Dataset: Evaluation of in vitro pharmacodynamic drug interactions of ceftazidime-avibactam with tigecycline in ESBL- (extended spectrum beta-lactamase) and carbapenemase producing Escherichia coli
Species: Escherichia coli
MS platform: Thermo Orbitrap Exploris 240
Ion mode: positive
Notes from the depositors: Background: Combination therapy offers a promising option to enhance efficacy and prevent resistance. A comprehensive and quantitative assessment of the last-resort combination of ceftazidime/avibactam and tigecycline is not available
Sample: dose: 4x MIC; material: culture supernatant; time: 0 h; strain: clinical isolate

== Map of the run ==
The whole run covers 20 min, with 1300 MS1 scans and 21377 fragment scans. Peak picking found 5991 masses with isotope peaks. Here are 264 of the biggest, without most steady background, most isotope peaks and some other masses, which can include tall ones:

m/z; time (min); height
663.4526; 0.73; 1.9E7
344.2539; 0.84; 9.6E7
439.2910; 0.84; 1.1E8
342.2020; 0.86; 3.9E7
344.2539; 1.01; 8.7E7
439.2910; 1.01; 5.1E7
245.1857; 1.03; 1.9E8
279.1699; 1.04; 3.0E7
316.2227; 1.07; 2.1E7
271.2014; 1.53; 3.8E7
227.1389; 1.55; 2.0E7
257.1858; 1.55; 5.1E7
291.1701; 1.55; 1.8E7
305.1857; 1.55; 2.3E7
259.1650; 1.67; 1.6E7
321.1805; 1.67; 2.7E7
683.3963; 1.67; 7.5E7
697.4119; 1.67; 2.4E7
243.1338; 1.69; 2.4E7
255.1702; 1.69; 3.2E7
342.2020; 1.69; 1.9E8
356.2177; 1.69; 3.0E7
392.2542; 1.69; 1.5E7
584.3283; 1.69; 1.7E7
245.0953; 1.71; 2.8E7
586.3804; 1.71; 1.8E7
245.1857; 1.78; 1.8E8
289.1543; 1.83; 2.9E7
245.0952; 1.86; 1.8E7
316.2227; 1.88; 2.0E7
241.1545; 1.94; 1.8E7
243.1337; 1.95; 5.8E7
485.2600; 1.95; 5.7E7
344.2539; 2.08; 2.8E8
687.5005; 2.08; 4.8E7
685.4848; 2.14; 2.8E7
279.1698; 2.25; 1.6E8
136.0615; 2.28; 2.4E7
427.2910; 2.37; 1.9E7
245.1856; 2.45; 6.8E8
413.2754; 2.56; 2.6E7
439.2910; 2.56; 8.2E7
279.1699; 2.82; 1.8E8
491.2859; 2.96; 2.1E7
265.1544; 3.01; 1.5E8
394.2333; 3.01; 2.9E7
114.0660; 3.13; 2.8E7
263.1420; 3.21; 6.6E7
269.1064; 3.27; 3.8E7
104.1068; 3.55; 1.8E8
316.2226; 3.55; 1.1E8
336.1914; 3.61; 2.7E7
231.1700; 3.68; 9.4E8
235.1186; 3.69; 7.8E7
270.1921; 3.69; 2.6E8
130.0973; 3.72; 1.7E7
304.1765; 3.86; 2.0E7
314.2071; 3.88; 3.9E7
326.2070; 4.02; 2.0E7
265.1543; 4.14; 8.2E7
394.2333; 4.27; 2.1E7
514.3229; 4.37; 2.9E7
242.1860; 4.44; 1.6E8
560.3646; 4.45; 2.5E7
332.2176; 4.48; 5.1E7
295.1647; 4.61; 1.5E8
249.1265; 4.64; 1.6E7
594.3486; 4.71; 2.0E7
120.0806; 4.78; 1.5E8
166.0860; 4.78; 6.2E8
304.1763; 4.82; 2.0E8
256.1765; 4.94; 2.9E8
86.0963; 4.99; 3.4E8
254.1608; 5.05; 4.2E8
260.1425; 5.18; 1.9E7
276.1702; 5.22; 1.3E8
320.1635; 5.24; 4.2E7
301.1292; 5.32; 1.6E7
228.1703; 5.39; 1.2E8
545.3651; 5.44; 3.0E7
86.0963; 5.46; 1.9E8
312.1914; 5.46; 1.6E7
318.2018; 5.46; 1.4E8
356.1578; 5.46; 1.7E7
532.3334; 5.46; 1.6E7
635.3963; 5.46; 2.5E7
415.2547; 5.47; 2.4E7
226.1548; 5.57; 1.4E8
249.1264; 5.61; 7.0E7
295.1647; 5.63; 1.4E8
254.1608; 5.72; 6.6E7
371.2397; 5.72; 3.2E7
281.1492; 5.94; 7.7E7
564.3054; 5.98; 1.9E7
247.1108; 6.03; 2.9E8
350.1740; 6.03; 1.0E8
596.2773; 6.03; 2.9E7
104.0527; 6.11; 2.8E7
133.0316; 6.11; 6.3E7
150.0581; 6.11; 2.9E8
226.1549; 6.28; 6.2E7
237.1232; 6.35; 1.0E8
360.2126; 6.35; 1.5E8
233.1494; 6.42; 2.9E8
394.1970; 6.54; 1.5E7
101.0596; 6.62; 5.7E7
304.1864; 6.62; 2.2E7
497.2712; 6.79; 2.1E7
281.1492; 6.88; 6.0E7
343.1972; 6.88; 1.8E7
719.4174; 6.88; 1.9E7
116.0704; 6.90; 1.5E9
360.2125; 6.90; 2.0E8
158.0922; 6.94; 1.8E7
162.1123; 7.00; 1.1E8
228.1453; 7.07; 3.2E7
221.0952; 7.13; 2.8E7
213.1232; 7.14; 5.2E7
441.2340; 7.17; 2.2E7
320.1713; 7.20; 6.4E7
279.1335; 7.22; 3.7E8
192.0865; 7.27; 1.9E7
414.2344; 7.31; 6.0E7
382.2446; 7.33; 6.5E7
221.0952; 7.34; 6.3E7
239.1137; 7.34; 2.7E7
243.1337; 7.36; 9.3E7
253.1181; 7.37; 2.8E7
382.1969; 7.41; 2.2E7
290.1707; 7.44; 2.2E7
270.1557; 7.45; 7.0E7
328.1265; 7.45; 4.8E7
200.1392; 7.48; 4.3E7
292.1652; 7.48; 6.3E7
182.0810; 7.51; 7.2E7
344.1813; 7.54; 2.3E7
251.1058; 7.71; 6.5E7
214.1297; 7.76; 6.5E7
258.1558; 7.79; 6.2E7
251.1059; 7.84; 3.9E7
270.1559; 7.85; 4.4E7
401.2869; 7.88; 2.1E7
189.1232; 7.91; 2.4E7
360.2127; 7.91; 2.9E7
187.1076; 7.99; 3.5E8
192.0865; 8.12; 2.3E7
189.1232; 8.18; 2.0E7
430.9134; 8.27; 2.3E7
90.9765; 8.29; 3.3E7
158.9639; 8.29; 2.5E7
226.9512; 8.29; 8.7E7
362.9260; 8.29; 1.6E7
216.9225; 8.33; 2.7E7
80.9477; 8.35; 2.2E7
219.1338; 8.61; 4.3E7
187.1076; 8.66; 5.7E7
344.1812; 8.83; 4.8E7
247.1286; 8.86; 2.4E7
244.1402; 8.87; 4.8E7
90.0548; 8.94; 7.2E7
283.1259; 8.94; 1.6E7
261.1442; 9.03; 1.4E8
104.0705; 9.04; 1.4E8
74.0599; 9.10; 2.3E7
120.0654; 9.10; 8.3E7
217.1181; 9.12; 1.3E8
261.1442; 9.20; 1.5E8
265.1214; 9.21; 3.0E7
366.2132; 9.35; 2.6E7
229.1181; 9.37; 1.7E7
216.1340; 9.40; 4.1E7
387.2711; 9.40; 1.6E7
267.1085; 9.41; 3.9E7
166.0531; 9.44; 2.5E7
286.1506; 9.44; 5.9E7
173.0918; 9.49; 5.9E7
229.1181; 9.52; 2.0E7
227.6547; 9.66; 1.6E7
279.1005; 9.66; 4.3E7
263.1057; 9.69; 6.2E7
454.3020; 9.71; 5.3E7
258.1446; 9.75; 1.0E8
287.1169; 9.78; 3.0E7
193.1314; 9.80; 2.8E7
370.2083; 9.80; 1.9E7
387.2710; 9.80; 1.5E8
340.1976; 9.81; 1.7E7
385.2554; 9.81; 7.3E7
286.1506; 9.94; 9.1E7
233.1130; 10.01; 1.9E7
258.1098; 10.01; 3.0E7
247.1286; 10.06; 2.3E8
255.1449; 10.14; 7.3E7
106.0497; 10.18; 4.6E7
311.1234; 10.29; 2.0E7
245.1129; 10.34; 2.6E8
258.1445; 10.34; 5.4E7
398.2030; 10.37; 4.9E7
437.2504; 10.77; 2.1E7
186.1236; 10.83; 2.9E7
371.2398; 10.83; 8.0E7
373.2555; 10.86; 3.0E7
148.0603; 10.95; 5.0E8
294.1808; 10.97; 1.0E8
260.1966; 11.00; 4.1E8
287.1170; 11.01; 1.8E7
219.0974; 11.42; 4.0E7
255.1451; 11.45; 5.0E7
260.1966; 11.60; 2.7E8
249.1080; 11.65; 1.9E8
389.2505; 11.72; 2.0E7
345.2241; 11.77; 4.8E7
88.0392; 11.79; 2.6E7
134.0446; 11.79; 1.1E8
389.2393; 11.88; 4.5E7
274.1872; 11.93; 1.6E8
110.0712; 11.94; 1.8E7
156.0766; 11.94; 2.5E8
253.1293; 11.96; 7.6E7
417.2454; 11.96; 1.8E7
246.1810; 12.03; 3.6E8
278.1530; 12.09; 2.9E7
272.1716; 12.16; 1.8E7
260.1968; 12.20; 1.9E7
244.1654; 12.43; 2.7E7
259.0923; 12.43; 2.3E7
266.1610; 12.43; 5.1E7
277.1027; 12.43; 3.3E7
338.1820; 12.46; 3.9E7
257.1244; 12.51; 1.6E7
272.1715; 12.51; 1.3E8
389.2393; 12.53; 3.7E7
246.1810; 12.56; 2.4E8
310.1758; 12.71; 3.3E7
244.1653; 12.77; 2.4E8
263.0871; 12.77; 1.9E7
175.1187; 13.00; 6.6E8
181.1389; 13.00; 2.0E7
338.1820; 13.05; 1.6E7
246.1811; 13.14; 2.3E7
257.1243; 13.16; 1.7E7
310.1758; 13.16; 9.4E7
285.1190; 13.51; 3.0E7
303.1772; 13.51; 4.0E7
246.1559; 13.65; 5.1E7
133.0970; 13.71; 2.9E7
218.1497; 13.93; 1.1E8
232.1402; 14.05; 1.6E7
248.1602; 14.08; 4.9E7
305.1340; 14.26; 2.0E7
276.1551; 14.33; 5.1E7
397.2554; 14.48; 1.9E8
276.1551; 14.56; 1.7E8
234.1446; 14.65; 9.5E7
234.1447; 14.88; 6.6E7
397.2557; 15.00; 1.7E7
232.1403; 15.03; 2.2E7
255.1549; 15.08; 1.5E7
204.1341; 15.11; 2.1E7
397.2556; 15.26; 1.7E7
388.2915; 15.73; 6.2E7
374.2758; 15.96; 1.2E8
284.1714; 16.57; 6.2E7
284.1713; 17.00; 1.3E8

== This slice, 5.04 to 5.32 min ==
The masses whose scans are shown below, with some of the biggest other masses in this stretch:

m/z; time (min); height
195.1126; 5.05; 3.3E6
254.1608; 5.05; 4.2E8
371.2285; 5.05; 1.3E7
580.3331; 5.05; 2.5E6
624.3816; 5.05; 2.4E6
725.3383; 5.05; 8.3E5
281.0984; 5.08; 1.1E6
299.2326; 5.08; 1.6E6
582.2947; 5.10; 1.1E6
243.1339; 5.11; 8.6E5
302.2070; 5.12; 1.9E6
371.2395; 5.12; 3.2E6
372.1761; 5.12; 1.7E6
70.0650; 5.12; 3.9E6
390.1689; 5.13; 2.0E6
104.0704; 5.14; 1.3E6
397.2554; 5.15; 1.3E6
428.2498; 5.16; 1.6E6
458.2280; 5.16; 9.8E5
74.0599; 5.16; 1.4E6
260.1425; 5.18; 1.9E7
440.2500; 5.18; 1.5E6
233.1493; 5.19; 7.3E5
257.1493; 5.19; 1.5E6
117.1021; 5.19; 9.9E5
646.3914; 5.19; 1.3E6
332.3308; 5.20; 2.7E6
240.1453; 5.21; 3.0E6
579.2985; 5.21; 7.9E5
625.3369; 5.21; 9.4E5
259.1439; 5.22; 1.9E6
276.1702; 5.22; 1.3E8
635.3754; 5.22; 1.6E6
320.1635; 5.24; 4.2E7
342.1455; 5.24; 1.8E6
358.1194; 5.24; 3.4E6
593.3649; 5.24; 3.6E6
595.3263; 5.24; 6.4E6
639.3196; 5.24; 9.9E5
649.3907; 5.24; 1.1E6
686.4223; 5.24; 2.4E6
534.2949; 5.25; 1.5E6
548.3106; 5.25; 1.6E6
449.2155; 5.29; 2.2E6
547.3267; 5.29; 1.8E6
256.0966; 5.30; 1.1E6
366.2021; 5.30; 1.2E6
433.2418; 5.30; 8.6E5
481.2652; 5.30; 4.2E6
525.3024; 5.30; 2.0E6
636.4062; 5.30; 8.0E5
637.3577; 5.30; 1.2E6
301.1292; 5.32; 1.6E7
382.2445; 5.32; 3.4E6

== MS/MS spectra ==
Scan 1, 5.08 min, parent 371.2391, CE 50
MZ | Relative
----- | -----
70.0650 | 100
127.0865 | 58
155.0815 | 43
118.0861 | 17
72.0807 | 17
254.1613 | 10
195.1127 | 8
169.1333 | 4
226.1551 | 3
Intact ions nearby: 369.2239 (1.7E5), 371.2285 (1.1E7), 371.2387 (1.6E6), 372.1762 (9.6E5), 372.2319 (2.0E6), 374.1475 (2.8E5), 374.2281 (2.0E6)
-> Small ions: 155.0815 C7H11N2O2+, 127.0865 C6H11N2O+, 118.0861 C5H12NO2+, 72.0807 C4H10N+, 70.0650 C4H8N+. Tentative formulas, best first: C16H31N6O4+ 0.10. The spectrum may be mixed.

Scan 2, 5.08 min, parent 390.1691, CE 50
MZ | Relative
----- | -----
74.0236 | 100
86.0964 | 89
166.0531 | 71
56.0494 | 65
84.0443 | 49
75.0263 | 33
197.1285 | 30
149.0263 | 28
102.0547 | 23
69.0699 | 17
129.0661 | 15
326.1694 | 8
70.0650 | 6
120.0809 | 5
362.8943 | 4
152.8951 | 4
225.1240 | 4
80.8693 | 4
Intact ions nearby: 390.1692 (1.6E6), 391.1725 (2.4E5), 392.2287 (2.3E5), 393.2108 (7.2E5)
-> C16H28N3O6S+; most likely C16H27N3O6S as [M+H]+. No structure assigned.
Fragment ions: 225.1240 C11H17N2O3+ | 197.1285 C10H17N2O2+ | 166.0531 C5H12NO3S+ | 149.0263 C5H9O3S+ | 129.0661 C5H9N2O2+ | 120.0809 C8H10N+ | 102.0547 C4H8NO2+ | 86.0964 C5H12N+ | 84.0443 C4H6NO+ | 74.0236 C2H4NO2+ | 70.0650 C4H8N+ | 69.0699 C5H9+ | 56.0494 C3H6N+
Structure candidates for C16H27N3O6S [M+H]+, most likely first: CCC(C)C(NC(=O)C1CCC(=O)N1)C(=O)NC(CCS(C)=O)C(=O)O (in silico) (0.11) | CC(C)CC(NC(=O)C1CCC(=O)N1)C(=O)NC(CCS(C)=O)C(=O)O (in silico) (0.03) | other (0.86)

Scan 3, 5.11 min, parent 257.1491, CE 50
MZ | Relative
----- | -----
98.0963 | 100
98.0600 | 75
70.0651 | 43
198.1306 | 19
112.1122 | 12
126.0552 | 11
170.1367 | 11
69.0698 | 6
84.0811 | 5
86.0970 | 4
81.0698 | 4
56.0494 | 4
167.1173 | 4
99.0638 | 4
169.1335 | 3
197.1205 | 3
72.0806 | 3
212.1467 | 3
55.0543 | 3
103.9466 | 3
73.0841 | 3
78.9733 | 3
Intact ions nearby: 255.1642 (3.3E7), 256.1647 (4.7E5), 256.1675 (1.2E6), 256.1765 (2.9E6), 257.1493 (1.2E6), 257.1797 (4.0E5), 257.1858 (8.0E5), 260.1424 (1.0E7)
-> Ion formula C12H21N2O4+; adduct and structure open.
Fragment ions: 126.0552 C6H8NO2+ | 112.1122 C7H14N+ | 98.0963 C6H12N+ | 98.0600 C5H8NO+ | 86.0970 C5H12N+ | 84.0811 C5H10N+ | 70.0651 C4H8N+ | 69.0698 C5H9+
Structure candidates for C12H20N2O4 [M+H]+, most likely first: CCC(C)C(NC(=O)C1CCCN1C=O)C(=O)O (in silico) (0.06) | CC(C)CC(NC(=O)C1CCCN1C=O)C(=O)O (in silico) (0.04) | other (0.90)

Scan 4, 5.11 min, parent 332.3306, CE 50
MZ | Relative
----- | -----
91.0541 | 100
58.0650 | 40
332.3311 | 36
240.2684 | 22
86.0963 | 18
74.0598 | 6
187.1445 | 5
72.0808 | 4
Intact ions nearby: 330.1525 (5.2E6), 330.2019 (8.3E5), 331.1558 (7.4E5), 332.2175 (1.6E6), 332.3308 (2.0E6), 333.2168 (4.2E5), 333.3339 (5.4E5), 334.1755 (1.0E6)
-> Ion formula C23H42N+; adduct and structure open. Likely class: Benzene and substituted derivatives.
Fragment ions: 332.3311 C23H42N+ precursor | 240.2684 C16H34N+ (C7H8 lost) | 91.0541 C7H7+ | 86.0963 C5H12N+ | 58.0650 C3H8N+

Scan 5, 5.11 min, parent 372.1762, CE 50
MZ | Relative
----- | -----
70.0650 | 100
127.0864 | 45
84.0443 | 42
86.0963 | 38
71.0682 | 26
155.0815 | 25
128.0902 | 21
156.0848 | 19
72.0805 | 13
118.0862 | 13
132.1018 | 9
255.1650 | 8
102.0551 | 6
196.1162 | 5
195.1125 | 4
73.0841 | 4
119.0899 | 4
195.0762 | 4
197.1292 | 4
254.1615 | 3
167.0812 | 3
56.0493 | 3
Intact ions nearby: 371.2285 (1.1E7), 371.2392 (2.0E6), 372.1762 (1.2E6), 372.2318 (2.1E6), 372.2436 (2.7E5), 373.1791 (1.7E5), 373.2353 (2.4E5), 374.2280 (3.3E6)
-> Ion formula C16H26N3O7+; adduct and structure open.
Fragment ions: 195.1125 C10H15N2O2+ | 155.0815 C7H11N2O2+ | 132.1018 C6H14NO2+ | 127.0864 C6H11N2O+ | 118.0862 C5H12NO2+ | 102.0551 C4H8NO2+ | 86.0963 C5H12N+ | 84.0443 C4H6NO+ | 72.0805 C4H10N+ | 70.0650 C4H8N+

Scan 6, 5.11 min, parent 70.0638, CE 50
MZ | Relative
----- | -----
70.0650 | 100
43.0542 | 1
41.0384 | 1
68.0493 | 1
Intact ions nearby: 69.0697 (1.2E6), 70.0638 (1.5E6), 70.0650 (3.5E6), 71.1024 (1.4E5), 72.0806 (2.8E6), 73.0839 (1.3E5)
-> Ion formula probably C4H8N+.
Fragment ions: 70.0650 C4H8N+ precursor | 43.0542 C3H7+ (HCN lost) | 41.0384 C3H5+ (CH3N lost)

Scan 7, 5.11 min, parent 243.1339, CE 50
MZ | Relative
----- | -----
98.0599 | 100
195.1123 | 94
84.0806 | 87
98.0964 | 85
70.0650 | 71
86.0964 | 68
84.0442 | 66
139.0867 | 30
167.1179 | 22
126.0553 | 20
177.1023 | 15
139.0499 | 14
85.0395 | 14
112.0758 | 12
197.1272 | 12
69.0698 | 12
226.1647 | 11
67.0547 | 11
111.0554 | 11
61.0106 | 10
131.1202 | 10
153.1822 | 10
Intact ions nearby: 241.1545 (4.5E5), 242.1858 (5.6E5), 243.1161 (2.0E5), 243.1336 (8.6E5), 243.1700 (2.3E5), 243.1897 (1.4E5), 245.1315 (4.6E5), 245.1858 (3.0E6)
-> Ion formula C11H19N2O4+; adduct and structure open. Possibly formed in the source.
Fragment ions: 195.1123 C10H15N2O2+ (CH4O2 lost) | 177.1023 C10H13N2O+ | 167.1179 C9H15N2O+ (C2H4O3 lost) | 139.0867 C7H11N2O+ | 139.0499 C6H7N2O2+ | 126.0553 C6H8NO2+ | 112.0758 C6H10NO+ | 111.0554 C5H7N2O+ | 98.0964 C6H12N+ | 98.0599 C5H8NO+ | 86.0964 C5H12N+ | 85.0395 C3H5N2O+ | 84.0806 C5H10N+ | 84.0442 C4H6NO+ | 70.0650 C4H8N+ | 69.0698 C5H9+ | 67.0547 C5H7+

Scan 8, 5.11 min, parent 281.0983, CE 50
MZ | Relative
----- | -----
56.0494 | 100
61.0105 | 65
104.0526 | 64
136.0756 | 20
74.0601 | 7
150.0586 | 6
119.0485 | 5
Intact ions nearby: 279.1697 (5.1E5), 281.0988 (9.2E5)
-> [M+H]+ of C10H20N2O3S2; probably H-met-met-oh, CSCCC(N)C(=O)NC(CCSC)C(=O)O or a near isomer. Likely class: Carboxylic acids and derivatives.
Fragment ions: 150.0586 C5H12NO2S+ | 136.0756 C8H10NO+ | 119.0485 C8H7O+ | 104.0526 C4H10NS+ | 74.0601 C3H8NO+ | 61.0105 C2H5S+ | 56.0494 C3H6N+

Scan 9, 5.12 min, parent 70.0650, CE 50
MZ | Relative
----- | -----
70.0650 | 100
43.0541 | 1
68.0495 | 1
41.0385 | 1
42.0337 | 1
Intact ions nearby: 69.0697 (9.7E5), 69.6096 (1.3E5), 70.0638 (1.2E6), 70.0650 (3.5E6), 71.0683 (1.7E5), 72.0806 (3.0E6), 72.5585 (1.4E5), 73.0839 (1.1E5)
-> C4H8N+; most likely C4H7N as [M+H]+. No structure assigned.
Fragment ions: 70.0650 C4H8N+ precursor | 43.0541 C3H7+ (HCN lost) | 42.0337 C2H4N+ (C2H4 lost) | 41.0385 C3H5+ (CH3N lost)
Structure candidates for C4H7N [M+H]+, most likely first: 1-Pyrroline, C1=NCCC1 (0.20) | other (0.80)

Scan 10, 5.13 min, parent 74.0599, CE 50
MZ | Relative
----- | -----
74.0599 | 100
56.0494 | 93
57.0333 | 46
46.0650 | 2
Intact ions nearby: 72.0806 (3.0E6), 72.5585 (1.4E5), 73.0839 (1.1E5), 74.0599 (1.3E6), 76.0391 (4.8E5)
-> Ion formula C3H8NO+; adduct and structure open. Possibly formed in the source.
Fragment ions: 74.0599 C3H8NO+ precursor | 57.0333 C3H5O+ (NH3 lost) | 56.0494 C3H6N+ (H2O lost)

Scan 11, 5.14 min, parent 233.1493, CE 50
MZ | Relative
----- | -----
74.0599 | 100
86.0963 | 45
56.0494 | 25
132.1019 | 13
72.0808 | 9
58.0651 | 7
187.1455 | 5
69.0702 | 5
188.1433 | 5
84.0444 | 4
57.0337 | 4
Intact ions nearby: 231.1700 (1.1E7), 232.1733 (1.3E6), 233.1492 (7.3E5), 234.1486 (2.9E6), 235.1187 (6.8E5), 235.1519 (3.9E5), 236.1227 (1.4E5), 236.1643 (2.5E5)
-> C10H21N2O4+; most likely C10H20N2O4 as [M+H]+. No structure assigned. Likely class: Carboxylic acids and derivatives.
Fragment ions: 132.1019 C6H14NO2+ | 86.0963 C5H12N+ | 84.0444 C4H6NO+ | 74.0599 C3H8NO+ | 72.0808 C4H10N+ | 69.0702 C5H9+ | 58.0651 C3H8N+ | 56.0494 C3H6N+

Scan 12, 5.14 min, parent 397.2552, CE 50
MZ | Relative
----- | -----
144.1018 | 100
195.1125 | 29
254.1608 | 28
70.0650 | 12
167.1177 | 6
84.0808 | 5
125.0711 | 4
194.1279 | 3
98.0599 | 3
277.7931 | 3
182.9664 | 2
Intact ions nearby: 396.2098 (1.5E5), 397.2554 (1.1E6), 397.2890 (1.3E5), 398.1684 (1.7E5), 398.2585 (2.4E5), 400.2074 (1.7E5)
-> Ion formula probably C18H33N6O4+.
Fragment ions: 254.1608 C11H20N5O2+ | 195.1125 C10H15N2O2+ | 167.1177 C9H15N2O+ | 144.1018 C7H14NO2+ | 125.0711 C6H9N2O+ | 84.0808 C5H10N+ | 70.0650 C4H8N+

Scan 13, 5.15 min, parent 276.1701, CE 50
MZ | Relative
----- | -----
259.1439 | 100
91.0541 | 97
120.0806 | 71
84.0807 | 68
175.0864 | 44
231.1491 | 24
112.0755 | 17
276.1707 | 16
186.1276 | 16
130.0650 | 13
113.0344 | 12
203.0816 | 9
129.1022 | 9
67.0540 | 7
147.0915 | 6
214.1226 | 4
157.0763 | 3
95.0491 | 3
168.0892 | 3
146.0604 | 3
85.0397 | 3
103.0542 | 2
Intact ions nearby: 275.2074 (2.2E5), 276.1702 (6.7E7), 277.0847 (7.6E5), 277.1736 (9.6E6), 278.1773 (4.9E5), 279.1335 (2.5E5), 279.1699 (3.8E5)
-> Ion formula C15H22N3O2+; adduct and structure open.
Fragment ions: 276.1707 C15H22N3O2+ precursor | 259.1439 C15H19N2O2+ (NH3 lost) | 231.1491 C14H19N2O+ (CH3NO lost) | 214.1226 C14H16NO+ (CH6N2O lost) | 203.0816 C11H11N2O2+ (C4H11N lost) | 186.1276 C13H16N+ (C2H6N2O2 lost) | 175.0864 C10H11N2O+ | 147.0915 C9H11N2+ | 130.0650 C9H8N+ | 129.1022 C6H13N2O+ | 120.0806 C8H10N+ | 113.0344 C4H5N2O2+ | 112.0755 C6H10NO+ | 91.0541 C7H7+ | 84.0807 C5H10N+ | 67.0540 C5H7+

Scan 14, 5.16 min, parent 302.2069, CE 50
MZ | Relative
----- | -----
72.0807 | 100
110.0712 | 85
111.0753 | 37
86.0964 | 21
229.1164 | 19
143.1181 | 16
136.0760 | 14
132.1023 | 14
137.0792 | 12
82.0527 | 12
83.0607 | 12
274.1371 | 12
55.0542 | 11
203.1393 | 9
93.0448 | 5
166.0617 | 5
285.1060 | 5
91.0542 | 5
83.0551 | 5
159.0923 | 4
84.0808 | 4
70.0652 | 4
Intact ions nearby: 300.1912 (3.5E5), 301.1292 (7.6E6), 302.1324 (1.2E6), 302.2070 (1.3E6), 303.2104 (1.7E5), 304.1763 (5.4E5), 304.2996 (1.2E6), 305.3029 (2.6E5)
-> C14H28N3O4+; most likely C14H27N3O4 as [M+H]+. No structure assigned. Likely class: Polypeptides.
Fragment ions: 203.1393 C9H19N2O3+ (C5H9NO lost) | 166.0617 C7H8N3O2+ | 159.0923 C10H11N2+ | 143.1181 C7H15N2O+ | 136.0760 C8H10NO+ | 132.1023 C6H14NO2+ | 110.0712 C5H8N3+ | 93.0448 C5H5N2+ | 91.0542 C7H7+ | 86.0964 C5H12N+ | 84.0808 C5H10N+ | 83.0607 C4H7N2+ | 72.0807 C4H10N+ | 55.0542 C4H7+
Structure candidates for C14H27N3O4 [M+H]+, most likely first: Val-Ala-Ile, CCC(C)C(NC(=O)C(C)NC(=O)C(N)C(C)C)C(=O)O (0.22) | Val-Ala-Leu, CC(C)CC(NC(=O)C(C)NC(=O)C(N)C(C)C)C(=O)O (0.11) | other (0.67)

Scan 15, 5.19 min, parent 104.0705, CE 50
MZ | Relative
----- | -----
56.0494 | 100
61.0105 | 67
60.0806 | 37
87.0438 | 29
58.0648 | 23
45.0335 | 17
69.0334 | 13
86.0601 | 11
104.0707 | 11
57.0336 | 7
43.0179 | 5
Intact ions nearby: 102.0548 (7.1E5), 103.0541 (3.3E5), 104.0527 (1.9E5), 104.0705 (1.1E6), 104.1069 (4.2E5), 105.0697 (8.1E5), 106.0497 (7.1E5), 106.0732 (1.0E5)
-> C4H10NO2+; most likely C4H9NO2 as [M+H]+. No structure assigned.
Fragment ions: 104.0707 C4H10NO2+ precursor | 87.0438 C4H7O2+ (NH3 lost) | 86.0601 C4H8NO+ (H2O lost) | 69.0334 C4H5O+ (H2O + NH3 lost) | 60.0806 C3H10N+ (CO2 lost) | 58.0648 C3H8N+ (CH2O2 lost) | 57.0336 C3H5O+ (CH5NO lost) | 56.0494 C3H6N+ (CH4O2 lost) | 45.0335 C2H5O+ (C2H5NO lost) | 43.0179 C2H3O+ (C2H7NO lost)
Structure candidates for C4H9NO2 [M+H]+, most likely first: (3-aminooxetan-3-yl)methanol, NC1(CO)COC1 (0.11) | other (0.89)

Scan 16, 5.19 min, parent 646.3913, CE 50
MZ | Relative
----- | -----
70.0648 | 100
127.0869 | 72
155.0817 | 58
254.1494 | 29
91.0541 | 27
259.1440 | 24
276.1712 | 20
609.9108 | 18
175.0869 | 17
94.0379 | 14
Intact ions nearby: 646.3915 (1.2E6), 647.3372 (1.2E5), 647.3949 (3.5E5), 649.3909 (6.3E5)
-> C32H52N7O7+; most likely C32H51N7O7 as [M+H]+. No structure assigned.
Fragment ions: 276.1712 C15H22N3O2+ | 259.1440 C15H19N2O2+ | 254.1494 C12H20N3O3+ | 175.0869 C10H11N2O+ | 155.0817 C7H11N2O2+ | 127.0869 C6H11N2O+ | 91.0541 C7H7+ | 70.0648 C4H8N+

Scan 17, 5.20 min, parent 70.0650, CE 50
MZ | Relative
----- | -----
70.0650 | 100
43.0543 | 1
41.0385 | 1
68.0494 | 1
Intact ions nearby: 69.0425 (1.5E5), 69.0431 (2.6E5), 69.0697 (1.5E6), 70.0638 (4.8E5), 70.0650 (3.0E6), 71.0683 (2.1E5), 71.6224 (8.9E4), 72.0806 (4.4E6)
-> Ion formula C4H8N+; adduct and structure open.
Fragment ions: 70.0650 C4H8N+ precursor | 43.0543 C3H7+ (HCN lost) | 41.0385 C3H5+ (CH3N lost)

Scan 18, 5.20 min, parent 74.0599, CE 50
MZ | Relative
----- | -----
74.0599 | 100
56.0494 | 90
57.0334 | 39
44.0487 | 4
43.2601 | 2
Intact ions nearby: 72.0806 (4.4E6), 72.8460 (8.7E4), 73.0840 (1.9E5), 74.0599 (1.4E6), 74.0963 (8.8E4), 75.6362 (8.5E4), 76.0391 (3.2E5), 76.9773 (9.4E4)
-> Ion formula C3H8NO+; adduct and structure open. Possibly formed in the source.
Fragment ions: 74.0599 C3H8NO+ precursor | 57.0334 C3H5O+ (NH3 lost) | 56.0494 C3H6N+ (H2O lost) | 44.0487 C2H6N+ (CH2O lost)

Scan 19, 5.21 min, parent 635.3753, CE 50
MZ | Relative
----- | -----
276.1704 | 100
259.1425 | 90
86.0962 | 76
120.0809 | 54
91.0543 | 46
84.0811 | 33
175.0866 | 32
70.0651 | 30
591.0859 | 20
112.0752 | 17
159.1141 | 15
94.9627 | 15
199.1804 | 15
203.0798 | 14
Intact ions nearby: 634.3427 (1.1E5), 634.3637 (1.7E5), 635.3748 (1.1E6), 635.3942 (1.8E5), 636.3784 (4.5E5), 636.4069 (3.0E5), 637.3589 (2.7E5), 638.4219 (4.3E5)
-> Ion formula probably C31H51N6O8+.
Fragment ions: 276.1704 C15H22N3O2+ | 259.1425 C13H17N5O+• | 203.0798 C9H9N5O+• | 199.1804 C11H23N2O+ | 175.0866 C10H11N2O+ | 120.0809 C8H10N+ | 112.0752 C6H10NO+ | 91.0543 C7H7+ | 86.0962 C5H12N+ | 84.0811 C5H10N+ | 70.0651 C4H8N+

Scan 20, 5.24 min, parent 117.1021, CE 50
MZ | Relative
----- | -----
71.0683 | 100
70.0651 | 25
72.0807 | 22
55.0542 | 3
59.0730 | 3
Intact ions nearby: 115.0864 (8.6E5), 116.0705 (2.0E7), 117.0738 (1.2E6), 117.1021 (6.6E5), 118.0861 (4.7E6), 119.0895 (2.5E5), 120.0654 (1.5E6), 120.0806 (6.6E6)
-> Ion formula C5H13N2O+; adduct and structure open. Much of the strong signal is not assigned to this ion. The spectrum may be mixed.

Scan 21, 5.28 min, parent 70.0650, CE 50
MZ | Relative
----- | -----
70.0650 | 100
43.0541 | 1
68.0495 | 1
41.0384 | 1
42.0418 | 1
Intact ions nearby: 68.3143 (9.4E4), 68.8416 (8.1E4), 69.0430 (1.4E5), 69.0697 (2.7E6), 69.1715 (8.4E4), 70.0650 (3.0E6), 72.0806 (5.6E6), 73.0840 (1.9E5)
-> Ion formula C4H8N+; adduct and structure open. Possibly formed in the source.
Fragment ions: 70.0650 C4H8N+ precursor | 43.0541 C3H7+ (HCN lost) | 41.0384 C3H5+ (CH3N lost)

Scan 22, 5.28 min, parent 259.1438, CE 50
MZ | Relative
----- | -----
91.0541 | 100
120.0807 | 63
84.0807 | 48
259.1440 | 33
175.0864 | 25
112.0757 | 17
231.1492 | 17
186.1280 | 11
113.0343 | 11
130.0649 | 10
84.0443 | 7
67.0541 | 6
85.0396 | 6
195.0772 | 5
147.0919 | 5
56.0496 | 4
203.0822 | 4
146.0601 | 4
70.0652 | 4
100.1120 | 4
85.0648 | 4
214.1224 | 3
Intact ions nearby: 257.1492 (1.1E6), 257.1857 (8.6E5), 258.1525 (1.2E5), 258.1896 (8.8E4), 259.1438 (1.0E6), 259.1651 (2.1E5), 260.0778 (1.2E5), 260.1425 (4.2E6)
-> Elutes with scan 16, which has this ion among its fragments, so it may be a piece formed before the scan. Going by this scan only: C15H19N2O2+; most likely C15H18N2O2 as [M+H]+. No structure assigned.
Fragment ions: 259.1440 C15H19N2O2+ precursor | 231.1492 C14H19N2O+ (CO lost) | 186.1280 C13H16N+ (C2H3NO2 lost) | 175.0864 C10H11N2O+ (C5H8O lost) | 147.0919 C9H11N2+ | 130.0649 C9H8N+ | 120.0807 C8H10N+ | 113.0343 C4H5N2O2+ | 112.0757 C6H10NO+ | 91.0541 C7H7+ | 85.0396 C3H5N2O+ | 84.0807 C5H10N+ | 84.0443 C4H6NO+ | 67.0541 C5H7+ | 56.0496 C3H6N+

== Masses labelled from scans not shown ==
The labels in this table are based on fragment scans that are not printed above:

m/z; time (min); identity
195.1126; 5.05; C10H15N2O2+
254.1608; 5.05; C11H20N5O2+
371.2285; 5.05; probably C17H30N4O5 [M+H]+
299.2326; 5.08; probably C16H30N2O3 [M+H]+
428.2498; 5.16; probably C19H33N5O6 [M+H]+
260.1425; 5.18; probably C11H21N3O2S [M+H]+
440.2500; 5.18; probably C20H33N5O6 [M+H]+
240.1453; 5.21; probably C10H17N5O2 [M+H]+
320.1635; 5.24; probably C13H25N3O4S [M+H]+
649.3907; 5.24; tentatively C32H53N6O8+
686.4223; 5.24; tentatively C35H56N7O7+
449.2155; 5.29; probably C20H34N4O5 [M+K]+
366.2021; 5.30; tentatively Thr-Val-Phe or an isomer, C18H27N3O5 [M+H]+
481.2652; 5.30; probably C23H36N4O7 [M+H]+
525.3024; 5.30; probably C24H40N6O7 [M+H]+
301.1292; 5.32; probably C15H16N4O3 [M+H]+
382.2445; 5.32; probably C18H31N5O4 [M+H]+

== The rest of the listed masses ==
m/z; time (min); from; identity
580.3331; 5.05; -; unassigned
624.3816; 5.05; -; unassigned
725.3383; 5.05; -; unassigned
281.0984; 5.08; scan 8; likely H-met-met-oh or an isomer, C10H20N2O3S2 [M+H]+
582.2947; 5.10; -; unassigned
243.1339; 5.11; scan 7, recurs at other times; C11H19N2O4+ (perhaps background, or a peak's tail)
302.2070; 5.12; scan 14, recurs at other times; probably C14H27N3O4 [M+H]+ (perhaps background, or a peak's tail)
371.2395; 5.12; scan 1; unassigned
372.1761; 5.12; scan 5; C16H26N3O7+
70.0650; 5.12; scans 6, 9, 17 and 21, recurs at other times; probably C4H7N [M+H]+ (perhaps background, or a peak's tail)
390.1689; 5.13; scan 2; probably C16H27N3O6S [M+H]+
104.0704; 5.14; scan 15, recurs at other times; probably C4H9NO2 [M+H]+ (perhaps background, or a peak's tail)
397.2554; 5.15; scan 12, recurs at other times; tentatively C18H33N6O4+ (perhaps background, or a peak's tail)
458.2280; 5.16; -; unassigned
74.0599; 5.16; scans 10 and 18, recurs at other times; C3H8NO+ (perhaps background, or a peak's tail)
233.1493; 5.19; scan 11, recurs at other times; probably C10H20N2O4 [M+H]+ (perhaps background, or a peak's tail)
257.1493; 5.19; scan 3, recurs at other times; C12H21N2O4+ (perhaps background, or a peak's tail)
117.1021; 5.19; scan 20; probably C5H13N2O+ (the spectrum may be mixed)
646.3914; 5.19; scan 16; probably C32H51N7O7 [M+H]+
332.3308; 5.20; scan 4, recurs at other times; C23H42N+ (perhaps background, or a peak's tail)
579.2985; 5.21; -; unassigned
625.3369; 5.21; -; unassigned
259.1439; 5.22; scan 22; probably C15H18N2O2 [M+H]+
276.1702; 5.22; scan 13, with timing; probably [M+NH4]+ of the molecule that gives 259.1439 (C15H18N2O2)
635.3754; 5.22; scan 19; tentatively C31H51N6O8+
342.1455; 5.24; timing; probably [M+Na]+ of the molecule that gives 320.1635 (C13H25N3O4S)
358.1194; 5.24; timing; probably [M+K]+ of the molecule that gives 320.1635 (C13H25N3O4S)
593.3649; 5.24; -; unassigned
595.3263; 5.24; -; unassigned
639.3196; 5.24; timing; probably [2M+H]+ of the molecule that gives 320.1635 (C13H25N3O4S)
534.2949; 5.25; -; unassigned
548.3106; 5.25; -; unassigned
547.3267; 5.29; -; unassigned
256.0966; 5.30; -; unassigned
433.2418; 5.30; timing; probably [M+Na]+ of the molecule that gives 449.2155 (C20H34N4O5)
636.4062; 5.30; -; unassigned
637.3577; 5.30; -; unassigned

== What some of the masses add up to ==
- At 5.22 min, 2 masses probably come from one molecule, C15H18N2O2: 259.1439 [M+H]+ and 276.1702 [M+NH4]+.
- At 5.24 min, 4 masses probably come from one molecule, C13H25N3O4S: 320.1635 [M+H]+, 342.1455 [M+Na]+, 358.1194 [M+K]+ and 639.3196 [2M+H]+.
- At 5.29 min, 2 masses probably come from one molecule, C20H34N4O5: 449.2155 [M+K]+ and 433.2418 [M+Na]+.